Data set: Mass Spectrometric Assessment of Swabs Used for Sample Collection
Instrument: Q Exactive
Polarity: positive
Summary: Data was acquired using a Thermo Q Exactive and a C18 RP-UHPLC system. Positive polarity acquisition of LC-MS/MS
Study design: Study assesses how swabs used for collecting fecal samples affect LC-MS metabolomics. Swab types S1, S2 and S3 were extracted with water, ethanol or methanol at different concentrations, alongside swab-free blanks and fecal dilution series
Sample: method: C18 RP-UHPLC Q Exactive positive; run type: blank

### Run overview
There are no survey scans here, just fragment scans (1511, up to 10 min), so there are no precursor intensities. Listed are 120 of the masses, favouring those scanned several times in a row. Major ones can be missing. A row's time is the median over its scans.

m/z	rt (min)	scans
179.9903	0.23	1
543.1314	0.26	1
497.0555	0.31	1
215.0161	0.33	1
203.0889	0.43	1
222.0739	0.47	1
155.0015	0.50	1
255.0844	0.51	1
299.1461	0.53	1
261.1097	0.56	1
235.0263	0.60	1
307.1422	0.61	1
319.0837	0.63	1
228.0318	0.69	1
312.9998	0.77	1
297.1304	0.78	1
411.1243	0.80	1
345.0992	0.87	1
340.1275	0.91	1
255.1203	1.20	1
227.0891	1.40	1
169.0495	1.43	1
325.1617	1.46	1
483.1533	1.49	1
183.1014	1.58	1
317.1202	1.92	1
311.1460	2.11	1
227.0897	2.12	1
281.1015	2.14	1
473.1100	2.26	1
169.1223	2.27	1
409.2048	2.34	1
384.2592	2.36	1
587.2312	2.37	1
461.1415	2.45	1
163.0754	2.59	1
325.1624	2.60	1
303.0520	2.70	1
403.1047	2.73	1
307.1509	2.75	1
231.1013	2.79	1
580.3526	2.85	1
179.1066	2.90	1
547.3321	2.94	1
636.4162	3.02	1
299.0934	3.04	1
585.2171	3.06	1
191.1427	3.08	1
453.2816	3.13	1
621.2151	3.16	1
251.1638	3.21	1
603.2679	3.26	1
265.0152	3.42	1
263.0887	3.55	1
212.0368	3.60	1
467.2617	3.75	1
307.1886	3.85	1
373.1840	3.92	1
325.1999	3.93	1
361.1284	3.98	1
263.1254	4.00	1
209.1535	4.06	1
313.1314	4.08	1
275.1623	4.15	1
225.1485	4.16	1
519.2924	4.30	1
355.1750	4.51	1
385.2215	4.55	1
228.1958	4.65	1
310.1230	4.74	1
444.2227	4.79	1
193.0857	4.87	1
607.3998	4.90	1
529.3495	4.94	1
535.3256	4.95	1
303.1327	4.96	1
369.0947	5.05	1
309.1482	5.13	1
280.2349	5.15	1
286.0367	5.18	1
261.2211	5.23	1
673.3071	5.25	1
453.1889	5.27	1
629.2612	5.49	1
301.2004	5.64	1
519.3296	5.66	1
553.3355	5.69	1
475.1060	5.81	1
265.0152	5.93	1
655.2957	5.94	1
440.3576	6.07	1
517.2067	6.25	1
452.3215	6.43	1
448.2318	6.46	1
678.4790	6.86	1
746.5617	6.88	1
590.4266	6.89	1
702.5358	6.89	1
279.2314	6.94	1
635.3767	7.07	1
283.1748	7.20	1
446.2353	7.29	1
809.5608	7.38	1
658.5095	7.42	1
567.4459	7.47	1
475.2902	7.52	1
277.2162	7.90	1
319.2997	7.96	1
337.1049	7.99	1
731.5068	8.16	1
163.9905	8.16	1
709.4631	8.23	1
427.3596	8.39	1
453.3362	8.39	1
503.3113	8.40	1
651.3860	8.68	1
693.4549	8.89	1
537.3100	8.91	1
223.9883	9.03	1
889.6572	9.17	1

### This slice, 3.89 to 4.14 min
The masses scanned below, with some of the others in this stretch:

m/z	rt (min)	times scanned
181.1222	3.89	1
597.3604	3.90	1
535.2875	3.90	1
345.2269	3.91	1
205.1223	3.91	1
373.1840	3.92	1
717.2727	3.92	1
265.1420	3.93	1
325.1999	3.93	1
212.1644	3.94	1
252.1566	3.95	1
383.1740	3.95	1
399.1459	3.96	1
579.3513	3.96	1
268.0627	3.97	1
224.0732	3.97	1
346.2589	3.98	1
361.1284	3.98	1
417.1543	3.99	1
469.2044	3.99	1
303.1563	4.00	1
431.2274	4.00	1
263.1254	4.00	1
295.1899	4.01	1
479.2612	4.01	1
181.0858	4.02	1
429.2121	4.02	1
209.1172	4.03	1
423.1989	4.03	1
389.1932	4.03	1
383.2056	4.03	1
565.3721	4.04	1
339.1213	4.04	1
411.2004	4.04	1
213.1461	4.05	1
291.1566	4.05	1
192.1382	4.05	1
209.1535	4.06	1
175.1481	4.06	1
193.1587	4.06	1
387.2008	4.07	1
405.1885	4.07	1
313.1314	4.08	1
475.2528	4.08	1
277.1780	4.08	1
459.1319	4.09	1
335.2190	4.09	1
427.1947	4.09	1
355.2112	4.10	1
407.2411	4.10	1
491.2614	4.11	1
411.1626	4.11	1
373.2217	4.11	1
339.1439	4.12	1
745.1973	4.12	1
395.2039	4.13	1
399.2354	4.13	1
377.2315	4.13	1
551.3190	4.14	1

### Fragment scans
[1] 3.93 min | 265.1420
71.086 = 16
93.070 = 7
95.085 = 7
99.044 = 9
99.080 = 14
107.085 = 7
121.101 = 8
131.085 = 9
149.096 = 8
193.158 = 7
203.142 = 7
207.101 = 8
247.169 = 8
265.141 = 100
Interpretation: Ranked ion formulas (unconfirmed): C15H21O4+, score 0.80. If C15H21O4+: assigned product ions: 207.101 C12H15O3+, 203.142 C14H19O+, 193.158 C13H21O+, 149.096 C10H13O+, 131.085 C10H11+, 121.101 C9H13+, 107.085 C8H11+, 99.080 C6H11O+, 99.044 C5H7O2+, 95.085 C7H11+, 93.070 C7H9+, 71.086 C5H11+. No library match. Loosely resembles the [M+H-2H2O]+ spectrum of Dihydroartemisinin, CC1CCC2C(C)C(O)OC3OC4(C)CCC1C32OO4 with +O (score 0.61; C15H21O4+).

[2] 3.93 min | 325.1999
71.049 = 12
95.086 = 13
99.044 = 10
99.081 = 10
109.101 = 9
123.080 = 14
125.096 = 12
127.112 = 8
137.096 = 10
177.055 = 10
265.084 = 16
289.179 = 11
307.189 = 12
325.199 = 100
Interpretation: Precursor loses H2O to 307.189, 2 H2O to 289.179. Low-mass fragments fit 137.096 C9H13O+, 127.112 C8H15O+, 125.096 C8H13O+, 123.080 C8H11O+, 109.101 C8H13+, 99.081 C6H11O+, 95.086 C7H11+, 71.049 C4H7O+. No confident formula. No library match.

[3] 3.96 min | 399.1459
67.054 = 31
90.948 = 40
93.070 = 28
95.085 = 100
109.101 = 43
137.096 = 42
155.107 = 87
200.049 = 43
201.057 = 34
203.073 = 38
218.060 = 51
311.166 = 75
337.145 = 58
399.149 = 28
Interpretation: Low-mass fragments fit 109.101 C8H13+, 95.085 C7H11+, 93.070 C7H9+, 67.054 C5H7+. No confident formula. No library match.

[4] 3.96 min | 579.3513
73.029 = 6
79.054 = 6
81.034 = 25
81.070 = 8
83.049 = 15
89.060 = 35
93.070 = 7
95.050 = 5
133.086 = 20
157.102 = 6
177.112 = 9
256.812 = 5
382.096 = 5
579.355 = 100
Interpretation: Low-mass fragments fit 157.102 C12H13+, 133.086 C6H13O3+, 95.050 C6H7O+, 93.070 C7H9+, 89.060 C4H9O2+, 83.049 C5H7O+, 81.070 C6H9+, 81.034 C5H5O+, 79.054 C6H7+, 73.029 C3H5O2+. No confident formula. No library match.

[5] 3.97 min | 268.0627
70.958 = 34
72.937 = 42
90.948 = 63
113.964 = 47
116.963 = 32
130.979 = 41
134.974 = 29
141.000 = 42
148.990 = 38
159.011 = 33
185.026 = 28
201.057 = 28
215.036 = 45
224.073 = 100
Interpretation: Likely iron adduct ion: FeC11H18NO3+.

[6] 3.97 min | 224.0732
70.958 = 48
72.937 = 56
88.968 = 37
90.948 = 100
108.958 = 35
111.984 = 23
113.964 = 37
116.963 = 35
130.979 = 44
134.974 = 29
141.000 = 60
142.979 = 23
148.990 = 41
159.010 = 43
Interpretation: Likely iron adduct ion: FeC10H18NO+.

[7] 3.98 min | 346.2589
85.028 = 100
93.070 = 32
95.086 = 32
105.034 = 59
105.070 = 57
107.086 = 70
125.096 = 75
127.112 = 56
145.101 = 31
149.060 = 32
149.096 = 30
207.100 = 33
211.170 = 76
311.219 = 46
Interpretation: Likely formula C18H32O5 ([M+NH4]+, ion C18H36NO5+). This scan alone may not settle the call.
Assigned peaks: m/z 85.028 C4H5O2+; m/z 93.070 C7H9+; m/z 95.086 C7H11+; m/z 105.034 C7H5O+; m/z 105.070 C8H9+; m/z 107.086 C8H11+; m/z 125.096 C8H13O+; m/z 127.112 C8H15O+; m/z 145.101 C11H13+; m/z 149.060 C9H9O2+; m/z 149.096 C10H13O+; m/z 211.170 C13H23O2+

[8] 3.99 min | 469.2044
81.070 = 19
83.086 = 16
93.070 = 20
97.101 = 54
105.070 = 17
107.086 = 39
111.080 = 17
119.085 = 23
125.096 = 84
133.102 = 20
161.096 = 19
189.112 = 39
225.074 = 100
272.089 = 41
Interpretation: Low-mass fragments fit 133.102 C10H13+, 119.085 C9H11+, 107.086 C8H11+, 105.070 C8H9+, 97.101 C7H13+, 93.070 C7H9+, 83.086 C6H11+, 81.070 C6H9+. Ranked ion formulas (unconfirmed): C21H34NaO10+, score 0.11. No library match.

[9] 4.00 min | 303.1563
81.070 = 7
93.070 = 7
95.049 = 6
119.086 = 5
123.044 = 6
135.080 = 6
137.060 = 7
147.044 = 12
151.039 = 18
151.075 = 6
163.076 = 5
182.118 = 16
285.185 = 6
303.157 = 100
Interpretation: Tentative composition C16H24NaO4+. This scan alone may not settle the call.
Assigned peaks: m/z 81.070 C6H9+; m/z 93.070 C7H9+; m/z 95.049 C6H7O+; m/z 119.086 C9H11+; m/z 123.044 C7H7O2+; m/z 135.080 C9H11O+; m/z 137.060 C8H9O2+; m/z 147.044 C9H7O2+; m/z 151.039 C8H7O3+; m/z 151.075 C9H11O2+; m/z 163.076 C10H11O2+; m/z 303.157 precursor

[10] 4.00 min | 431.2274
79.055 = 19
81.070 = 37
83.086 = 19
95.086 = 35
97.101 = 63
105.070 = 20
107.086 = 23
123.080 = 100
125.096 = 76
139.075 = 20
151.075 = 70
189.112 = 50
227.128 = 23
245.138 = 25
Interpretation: Tentative composition C21H35O9+.
Assigned peaks: m/z 79.055 C6H7+; m/z 81.070 C6H9+; m/z 83.086 C6H11+; m/z 95.086 C7H11+; m/z 97.101 C7H13+; m/z 105.070 C8H9+; m/z 107.086 C8H11+; m/z 123.080 C8H11O+; m/z 125.096 C8H13O+; m/z 139.075 C8H11O2+; m/z 151.075 C9H11O2+; m/z 189.112 C9H17O4+; m/z 227.128 C12H19O4+; m/z 245.138 C12H21O5+

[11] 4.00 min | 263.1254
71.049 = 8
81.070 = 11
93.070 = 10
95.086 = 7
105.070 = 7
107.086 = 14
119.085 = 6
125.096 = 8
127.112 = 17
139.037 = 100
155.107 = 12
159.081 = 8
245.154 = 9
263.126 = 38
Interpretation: Tentative composition C13H20NaO4+. This spectrum alone may not be enough to confirm it.
Assigned peaks: m/z 71.049 C4H7O+; m/z 81.070 C6H9+; m/z 93.070 C7H9+; m/z 95.086 C7H11+; m/z 105.070 C8H9+; m/z 107.086 C8H11+; m/z 119.085 C9H11+; m/z 125.096 C8H13O+; m/z 127.112 C8H15O+; m/z 139.037 C5H8NaO3+; m/z 155.107 C9H15O2+; m/z 159.081 C11H11O+; m/z 263.126 precursor

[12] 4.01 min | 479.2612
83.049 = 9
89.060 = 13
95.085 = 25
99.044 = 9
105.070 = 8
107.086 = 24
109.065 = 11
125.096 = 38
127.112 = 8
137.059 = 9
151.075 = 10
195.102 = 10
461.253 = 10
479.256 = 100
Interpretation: Ranked ion formulas (unconfirmed): C26H39O8+, score 0.57; C30H39O3S+, score 0.19; C24H40NaO8+, score 0.13. If C26H39O8+: fragments: 461.253 C26H37O7+, 195.102 C11H15O3+, 151.075 C9H11O2+, 137.059 C8H9O2+, 127.112 C8H15O+, 125.096 C8H13O+, 109.065 C7H9O+, 107.086 C8H11+, 105.070 C8H9+, 99.044 C5H7O2+, 95.085 C7H11+, 89.060 C4H9O2+, 83.049 C5H7O+. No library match.

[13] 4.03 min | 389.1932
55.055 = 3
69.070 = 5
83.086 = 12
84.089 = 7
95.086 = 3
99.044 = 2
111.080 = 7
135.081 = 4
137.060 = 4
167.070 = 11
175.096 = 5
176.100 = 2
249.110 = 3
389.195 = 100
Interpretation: Tentative composition C20H30NaO6+.
Assigned peaks: m/z 55.055 C4H7+; m/z 69.070 C5H9+; m/z 83.086 C6H11+; m/z 95.086 C7H11+; m/z 99.044 C5H7O2+; m/z 111.080 C7H11O+; m/z 135.081 C9H11O+; m/z 137.060 C8H9O2+; m/z 167.070 C9H11O3+; m/z 175.096 C8H15O4+; m/z 249.110 C12H18NaO4+; m/z 389.195 precursor

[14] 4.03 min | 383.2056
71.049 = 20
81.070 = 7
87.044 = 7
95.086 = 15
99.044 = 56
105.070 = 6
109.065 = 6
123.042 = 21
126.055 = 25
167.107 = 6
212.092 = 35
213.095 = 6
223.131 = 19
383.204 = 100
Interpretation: Low-mass fragments fit 126.055 C6H8NO2+, 109.065 C7H9O+, 105.070 C8H9+, 95.086 C7H11+, 87.044 C4H7O2+, 81.070 C6H9+, 71.049 C4H7O+. No confident formula. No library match.

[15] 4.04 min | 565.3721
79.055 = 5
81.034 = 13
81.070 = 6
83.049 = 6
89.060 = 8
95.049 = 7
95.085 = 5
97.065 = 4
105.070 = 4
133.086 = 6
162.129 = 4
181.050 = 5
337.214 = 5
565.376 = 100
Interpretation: Tentative composition C32H53O8+. This scan alone may not settle the call.
Possible structures for C32H52O8 [M+H]+ (probability): CCC(OC)C(C)C1OC1CC(C)C=CC=C(C)C1OC(=O)CC(O)CCC(C)(OC)C(OC(C)=O)C=CC1C, p=0.11; CCC(OC)C(C)C1OC1CC(C)C=CC=C(C)C1OC(=O)CC(OC)CCC(C)(O)C(OC(C)=O)C=CC1C, p=0.06; CCCC(=O)OC1C=CC(C)C(C(C)=CC=CC(C)CC2OC2C(C)C(O)CC)OC(=O)CC(O)CCC1(C)O, p=0.04; other, p=0.79
Assigned peaks: m/z 79.055 C6H7+; m/z 81.034 C5H5O+; m/z 81.070 C6H9+; m/z 83.049 C5H7O+; m/z 95.049 C6H7O+; m/z 95.085 C7H11+; m/z 97.065 C6H9O+; m/z 105.070 C8H9+; m/z 181.050 C9H9O4+; m/z 565.376 precursor

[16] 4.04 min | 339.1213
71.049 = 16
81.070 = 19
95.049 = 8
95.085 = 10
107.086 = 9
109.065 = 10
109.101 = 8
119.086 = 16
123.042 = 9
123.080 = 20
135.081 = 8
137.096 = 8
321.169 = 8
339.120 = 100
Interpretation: Low-mass fragments fit 137.096 C9H13O+, 135.081 C9H11O+, 119.086 C9H11+, 109.101 C8H13+, 109.065 C7H9O+, 107.086 C8H11+, 95.085 C7H11+, 95.049 C6H7O+, 81.070 C6H9+, 71.049 C4H7O+. Ranked ion formulas (unconfirmed): C20H19O5+, score 0.35. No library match. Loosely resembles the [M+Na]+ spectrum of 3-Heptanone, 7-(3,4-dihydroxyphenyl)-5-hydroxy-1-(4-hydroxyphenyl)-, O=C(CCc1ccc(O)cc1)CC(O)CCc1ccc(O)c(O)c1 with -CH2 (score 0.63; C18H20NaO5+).

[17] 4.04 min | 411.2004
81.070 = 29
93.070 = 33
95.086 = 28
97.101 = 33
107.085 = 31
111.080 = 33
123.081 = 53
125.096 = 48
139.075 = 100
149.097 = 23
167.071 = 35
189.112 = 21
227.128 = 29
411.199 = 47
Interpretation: Tentative composition C21H31O8+.
Assigned peaks: m/z 81.070 C6H9+; m/z 93.070 C7H9+; m/z 95.086 C7H11+; m/z 97.101 C7H13+; m/z 107.085 C8H11+; m/z 111.080 C7H11O+; m/z 123.081 C8H11O+; m/z 125.096 C8H13O+; m/z 139.075 C8H11O2+; m/z 149.097 C10H13O+; m/z 167.071 C9H11O3+; m/z 189.112 C9H17O4+; m/z 227.128 C12H19O4+; m/z 411.199 precursor

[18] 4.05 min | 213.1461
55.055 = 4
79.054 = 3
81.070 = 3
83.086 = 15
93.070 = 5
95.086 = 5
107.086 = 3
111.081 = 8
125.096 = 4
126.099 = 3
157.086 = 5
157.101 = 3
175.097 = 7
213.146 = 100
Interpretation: Tentative composition C10H22NaO3+.
Assigned peaks: m/z 55.055 C4H7+; m/z 79.054 C6H7+; m/z 81.070 C6H9+; m/z 83.086 C6H11+; m/z 93.070 C7H9+; m/z 95.086 C7H11+; m/z 107.086 C8H11+; m/z 111.081 C7H11O+; m/z 125.096 C8H13O+; m/z 213.146 precursor

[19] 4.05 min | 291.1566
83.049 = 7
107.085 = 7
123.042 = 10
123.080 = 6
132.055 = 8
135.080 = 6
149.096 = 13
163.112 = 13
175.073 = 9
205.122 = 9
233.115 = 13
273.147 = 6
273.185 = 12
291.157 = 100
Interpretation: Tentative composition C15H24NaO4+.
Assigned peaks: m/z 83.049 C5H7O+; m/z 107.085 C8H11+; m/z 123.042 C5H8NaO2+; m/z 123.080 C8H11O+; m/z 135.080 C9H11O+; m/z 149.096 C10H13O+; m/z 163.112 C11H15O+; m/z 175.073 C9H12NaO2+; m/z 205.122 C13H17O2+; m/z 233.115 C12H18NaO3+ loss of C3H6O; m/z 273.147 C15H22NaO3+ loss of H2O; m/z 291.157 precursor

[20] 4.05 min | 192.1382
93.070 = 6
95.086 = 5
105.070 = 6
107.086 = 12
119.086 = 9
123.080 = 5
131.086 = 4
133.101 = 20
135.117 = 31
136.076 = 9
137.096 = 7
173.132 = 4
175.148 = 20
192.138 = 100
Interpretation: Tentative composition C12H18NO+.
Assigned peaks: m/z 93.070 C7H9+ loss of C5H9NO; m/z 95.086 C7H11+ loss of C5H7NO; m/z 105.070 C8H9+ loss of C4H9NO; m/z 107.086 C8H11+ loss of C4H7NO; m/z 119.086 C9H11+ loss of C3H7NO; m/z 123.080 C8H11O+ loss of C4H7N; m/z 131.086 C10H11+ loss of C2H7NO; m/z 133.101 C10H13+ loss of C2H5NO; m/z 135.117 C10H15+ loss of C2H3NO; m/z 136.076 C8H10NO+ loss of C4H8; m/z 137.096 C9H13O+ loss of C3H5N; m/z 192.138 precursor

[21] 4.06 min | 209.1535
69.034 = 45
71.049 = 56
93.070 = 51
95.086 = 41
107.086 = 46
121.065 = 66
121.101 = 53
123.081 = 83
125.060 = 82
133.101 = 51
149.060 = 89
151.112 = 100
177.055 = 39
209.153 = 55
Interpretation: Likely formula C13H20O2 ([M+H]+, ion C13H21O2+).
Assigned peaks: m/z 69.034 C4H5O+; m/z 71.049 C4H7O+; m/z 93.070 C7H9+; m/z 95.086 C7H11+; m/z 107.086 C8H11+; m/z 121.065 C8H9O+ loss of C5H12O; m/z 121.101 C9H13+ loss of C4H8O2; m/z 123.081 C8H11O+ loss of C5H10O; m/z 125.060 C7H9O2+ loss of C6H12; m/z 133.101 C10H13+ loss of C3H8O2; m/z 151.112 C10H15O+ loss of C3H6O; m/z 209.153 precursor

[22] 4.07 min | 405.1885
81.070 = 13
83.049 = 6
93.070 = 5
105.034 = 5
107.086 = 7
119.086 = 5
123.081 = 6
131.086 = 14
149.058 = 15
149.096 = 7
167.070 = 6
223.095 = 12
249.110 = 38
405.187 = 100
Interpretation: Likely formula C20H30O7 ([M+Na]+, ion C20H30NaO7+).
Possible structures for C20H30O7 [M+Na]+ (probability): Botcinin I, CCCCC(=O)C=CC(=O)OC1C(C)OC2(C)C(O)C(C)C(=O)OC2C1C, p=0.31; other, p=0.69
Assigned peaks: m/z 81.070 C6H9+; m/z 83.049 C5H7O+; m/z 93.070 C7H9+; m/z 105.034 C7H5O+; m/z 107.086 C8H11+; m/z 119.086 C9H11+; m/z 123.081 C8H11O+; m/z 131.086 C10H11+; m/z 149.096 C10H13O+; m/z 167.070 C9H11O3+; m/z 223.095 C10H16NaO4+; m/z 249.110 C12H18NaO4+; m/z 405.187 precursor

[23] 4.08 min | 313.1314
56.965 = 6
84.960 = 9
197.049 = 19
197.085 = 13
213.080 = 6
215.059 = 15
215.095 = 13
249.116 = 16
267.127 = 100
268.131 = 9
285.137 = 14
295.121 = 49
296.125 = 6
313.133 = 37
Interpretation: Precursor loses H2O to 295.121, CO to 285.137, CH2O2 to 267.127, CH2O2 + H2O to 249.116. No confident formula. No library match.

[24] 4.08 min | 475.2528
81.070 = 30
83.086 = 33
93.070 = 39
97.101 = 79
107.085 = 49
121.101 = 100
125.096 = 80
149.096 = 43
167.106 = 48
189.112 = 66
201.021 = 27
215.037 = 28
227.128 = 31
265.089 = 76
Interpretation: Low-mass fragments fit 149.096 C10H13O+, 121.101 C9H13+, 107.085 C8H11+, 97.101 C7H13+, 93.070 C7H9+, 83.086 C6H11+, 81.070 C6H9+. Ranked ion formulas (unconfirmed): C27H39O5S+, score 0.12. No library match.

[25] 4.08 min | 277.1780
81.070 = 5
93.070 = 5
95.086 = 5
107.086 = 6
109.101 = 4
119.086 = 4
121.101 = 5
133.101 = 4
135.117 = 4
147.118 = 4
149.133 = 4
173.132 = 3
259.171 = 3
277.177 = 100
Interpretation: Tentative composition C15H26NaO3+.
Assigned peaks: m/z 81.070 C6H9+; m/z 93.070 C7H9+; m/z 95.086 C7H11+; m/z 107.086 C8H11+; m/z 109.101 C8H13+; m/z 119.086 C9H11+; m/z 121.101 C9H13+; m/z 133.101 C10H13+; m/z 135.117 C10H15+; m/z 147.118 C11H15+; m/z 149.133 C11H17+; m/z 173.132 C13H17+; m/z 277.177 precursor

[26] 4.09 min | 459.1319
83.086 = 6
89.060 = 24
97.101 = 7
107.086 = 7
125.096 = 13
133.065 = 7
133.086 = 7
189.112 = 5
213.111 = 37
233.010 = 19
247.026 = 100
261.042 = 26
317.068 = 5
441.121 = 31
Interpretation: Precursor loses H2O to 441.121. Ranked ion formulas (unconfirmed): C20H27O10S+, score 0.85. Top candidate: [M+H]+ of C20H26O10S. If C20H27O10S+: fragment formulas: 441.121 C20H25O9S+, 317.068 C13H17O7S+, 261.042 C10H13O6S+, 247.026 C9H11O6S+, 233.010 C8H9O6S+, 213.111 C11H17O4+, 189.112 C9H17O4+, 133.086 C6H13O3+, 133.065 C9H9O+, 125.096 C8H13O+, 107.086 C8H11+, 97.101 C7H13+, 89.060 C4H9O2+, 83.086 C6H11+. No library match.

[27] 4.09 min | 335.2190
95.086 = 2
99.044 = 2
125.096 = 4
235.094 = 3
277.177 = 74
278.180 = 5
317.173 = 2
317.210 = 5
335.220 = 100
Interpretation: Likely formula C18H32O4 ([M+Na]+, ion C18H32NaO4+). This scan alone may not settle the call.
Assigned peaks: m/z 125.096 C8H13O+; m/z 277.177 C15H26NaO3+ loss of C3H6O; m/z 317.210 C18H30NaO3+ loss of H2O; m/z 335.220 precursor

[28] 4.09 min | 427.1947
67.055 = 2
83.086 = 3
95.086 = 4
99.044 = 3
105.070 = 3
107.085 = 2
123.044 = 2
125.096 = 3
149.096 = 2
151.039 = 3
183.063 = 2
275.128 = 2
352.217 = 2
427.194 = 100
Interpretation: Tentative composition C19H32NaO9+. This scan alone may not settle the call.
Assigned peaks: m/z 67.055 C5H7+; m/z 83.086 C6H11+; m/z 95.086 C7H11+; m/z 99.044 C5H7O2+; m/z 105.070 C8H9+; m/z 107.085 C8H11+; m/z 123.044 C7H7O2+; m/z 125.096 C8H13O+; m/z 149.096 C10H13O+; m/z 151.039 C8H7O3+; m/z 183.063 C7H12NaO4+; m/z 275.128 C16H19O4+; m/z 427.194 precursor

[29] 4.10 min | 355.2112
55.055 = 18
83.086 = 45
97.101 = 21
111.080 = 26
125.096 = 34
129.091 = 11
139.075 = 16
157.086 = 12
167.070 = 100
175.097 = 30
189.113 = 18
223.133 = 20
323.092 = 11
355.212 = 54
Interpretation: Tentative composition C19H31O6+. This scan alone may not settle the call.
Assigned peaks: m/z 55.055 C4H7+; m/z 83.086 C6H11+; m/z 97.101 C7H13+; m/z 111.080 C7H11O+; m/z 125.096 C8H13O+; m/z 129.091 C7H13O2+; m/z 139.075 C8H11O2+; m/z 157.086 C8H13O3+; m/z 167.070 C9H11O3+; m/z 175.097 C8H15O4+; m/z 189.113 C9H17O4+; m/z 223.133 C13H19O3+; m/z 355.212 precursor

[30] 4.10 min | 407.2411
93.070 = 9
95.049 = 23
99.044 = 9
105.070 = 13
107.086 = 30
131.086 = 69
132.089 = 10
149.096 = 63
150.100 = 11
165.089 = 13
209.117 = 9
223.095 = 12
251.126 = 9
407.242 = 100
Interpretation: Tentative composition C23H35O6+. This scan alone may not settle the call.
Assigned peaks: m/z 93.070 C7H9+; m/z 95.049 C6H7O+; m/z 99.044 C5H7O2+; m/z 105.070 C8H9+; m/z 107.086 C8H11+; m/z 131.086 C10H11+; m/z 149.096 C10H13O+; m/z 209.117 C12H17O3+; m/z 407.242 precursor

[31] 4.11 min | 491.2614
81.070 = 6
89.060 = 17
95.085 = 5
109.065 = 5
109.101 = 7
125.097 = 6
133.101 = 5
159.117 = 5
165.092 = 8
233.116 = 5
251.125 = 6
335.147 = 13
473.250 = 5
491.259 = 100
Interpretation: Tentative composition C25H40NaO8+.
Assigned peaks: m/z 81.070 C6H9+; m/z 89.060 C4H9O2+; m/z 95.085 C7H11+; m/z 109.065 C7H9O+; m/z 109.101 C8H13+; m/z 125.097 C8H13O+; m/z 133.101 C10H13+; m/z 159.117 C12H15+; m/z 165.092 C10H13O2+; m/z 233.116 C12H18NaO3+; m/z 251.125 C12H20NaO4+; m/z 335.147 C16H24NaO6+; m/z 473.250 C25H38NaO7+ loss of H2O; m/z 491.259 precursor

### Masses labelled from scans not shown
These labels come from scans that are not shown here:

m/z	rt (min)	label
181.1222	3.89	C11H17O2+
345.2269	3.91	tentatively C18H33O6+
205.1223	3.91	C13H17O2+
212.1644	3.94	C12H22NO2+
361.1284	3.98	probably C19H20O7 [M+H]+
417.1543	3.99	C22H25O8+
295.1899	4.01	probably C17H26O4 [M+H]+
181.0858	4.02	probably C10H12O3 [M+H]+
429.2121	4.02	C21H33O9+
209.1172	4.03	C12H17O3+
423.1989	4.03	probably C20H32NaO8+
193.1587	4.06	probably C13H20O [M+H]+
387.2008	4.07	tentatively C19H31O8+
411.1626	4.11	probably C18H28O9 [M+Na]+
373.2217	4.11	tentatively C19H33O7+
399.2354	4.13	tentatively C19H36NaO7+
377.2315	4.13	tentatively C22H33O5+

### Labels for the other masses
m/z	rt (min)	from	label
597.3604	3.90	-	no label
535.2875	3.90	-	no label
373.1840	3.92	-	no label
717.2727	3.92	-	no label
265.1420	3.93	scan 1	no label
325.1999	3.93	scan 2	no label
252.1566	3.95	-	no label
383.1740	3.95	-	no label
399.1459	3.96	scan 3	no label
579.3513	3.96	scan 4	no label
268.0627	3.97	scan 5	probably an iron adduct ion
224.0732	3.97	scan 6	probably an iron adduct ion
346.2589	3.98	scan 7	probably C18H32O5 [M+NH4]+
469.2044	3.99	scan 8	no label
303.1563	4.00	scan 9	tentatively C16H24NaO4+
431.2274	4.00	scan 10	tentatively C21H35O9+
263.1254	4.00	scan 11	tentatively C13H20NaO4+
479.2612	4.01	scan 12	no label
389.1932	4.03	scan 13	tentatively C20H30NaO6+
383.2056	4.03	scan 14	no label
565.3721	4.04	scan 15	tentatively C32H53O8+
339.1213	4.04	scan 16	no label
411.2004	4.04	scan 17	tentatively C21H31O8+
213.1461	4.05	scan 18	tentatively C10H22NaO3+
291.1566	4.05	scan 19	tentatively C15H24NaO4+
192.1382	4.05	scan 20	tentatively C12H18NO+
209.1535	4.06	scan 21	probably C13H20O2 [M+H]+
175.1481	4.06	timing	probably [M+H-H2O]+ of the molecule that gives 193.1587 (C13H20O)
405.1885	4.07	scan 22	probably C20H30O7 [M+Na]+
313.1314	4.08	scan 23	no label
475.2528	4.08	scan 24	no label
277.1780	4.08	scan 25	tentatively C15H26NaO3+
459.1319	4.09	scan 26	no label
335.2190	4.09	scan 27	probably C18H32O4 [M+Na]+
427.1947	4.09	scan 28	tentatively C19H32NaO9+
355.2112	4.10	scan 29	tentatively C19H31O6+
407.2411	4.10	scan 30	tentatively C23H35O6+
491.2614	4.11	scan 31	tentatively C25H40NaO8+
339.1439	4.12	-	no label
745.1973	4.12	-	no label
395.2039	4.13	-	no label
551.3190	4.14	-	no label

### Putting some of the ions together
- At 4.06 min, 2 masses probably come from one molecule, C13H20O: 193.1587 [M+H]+ and 175.1481 [M+H-H2O]+.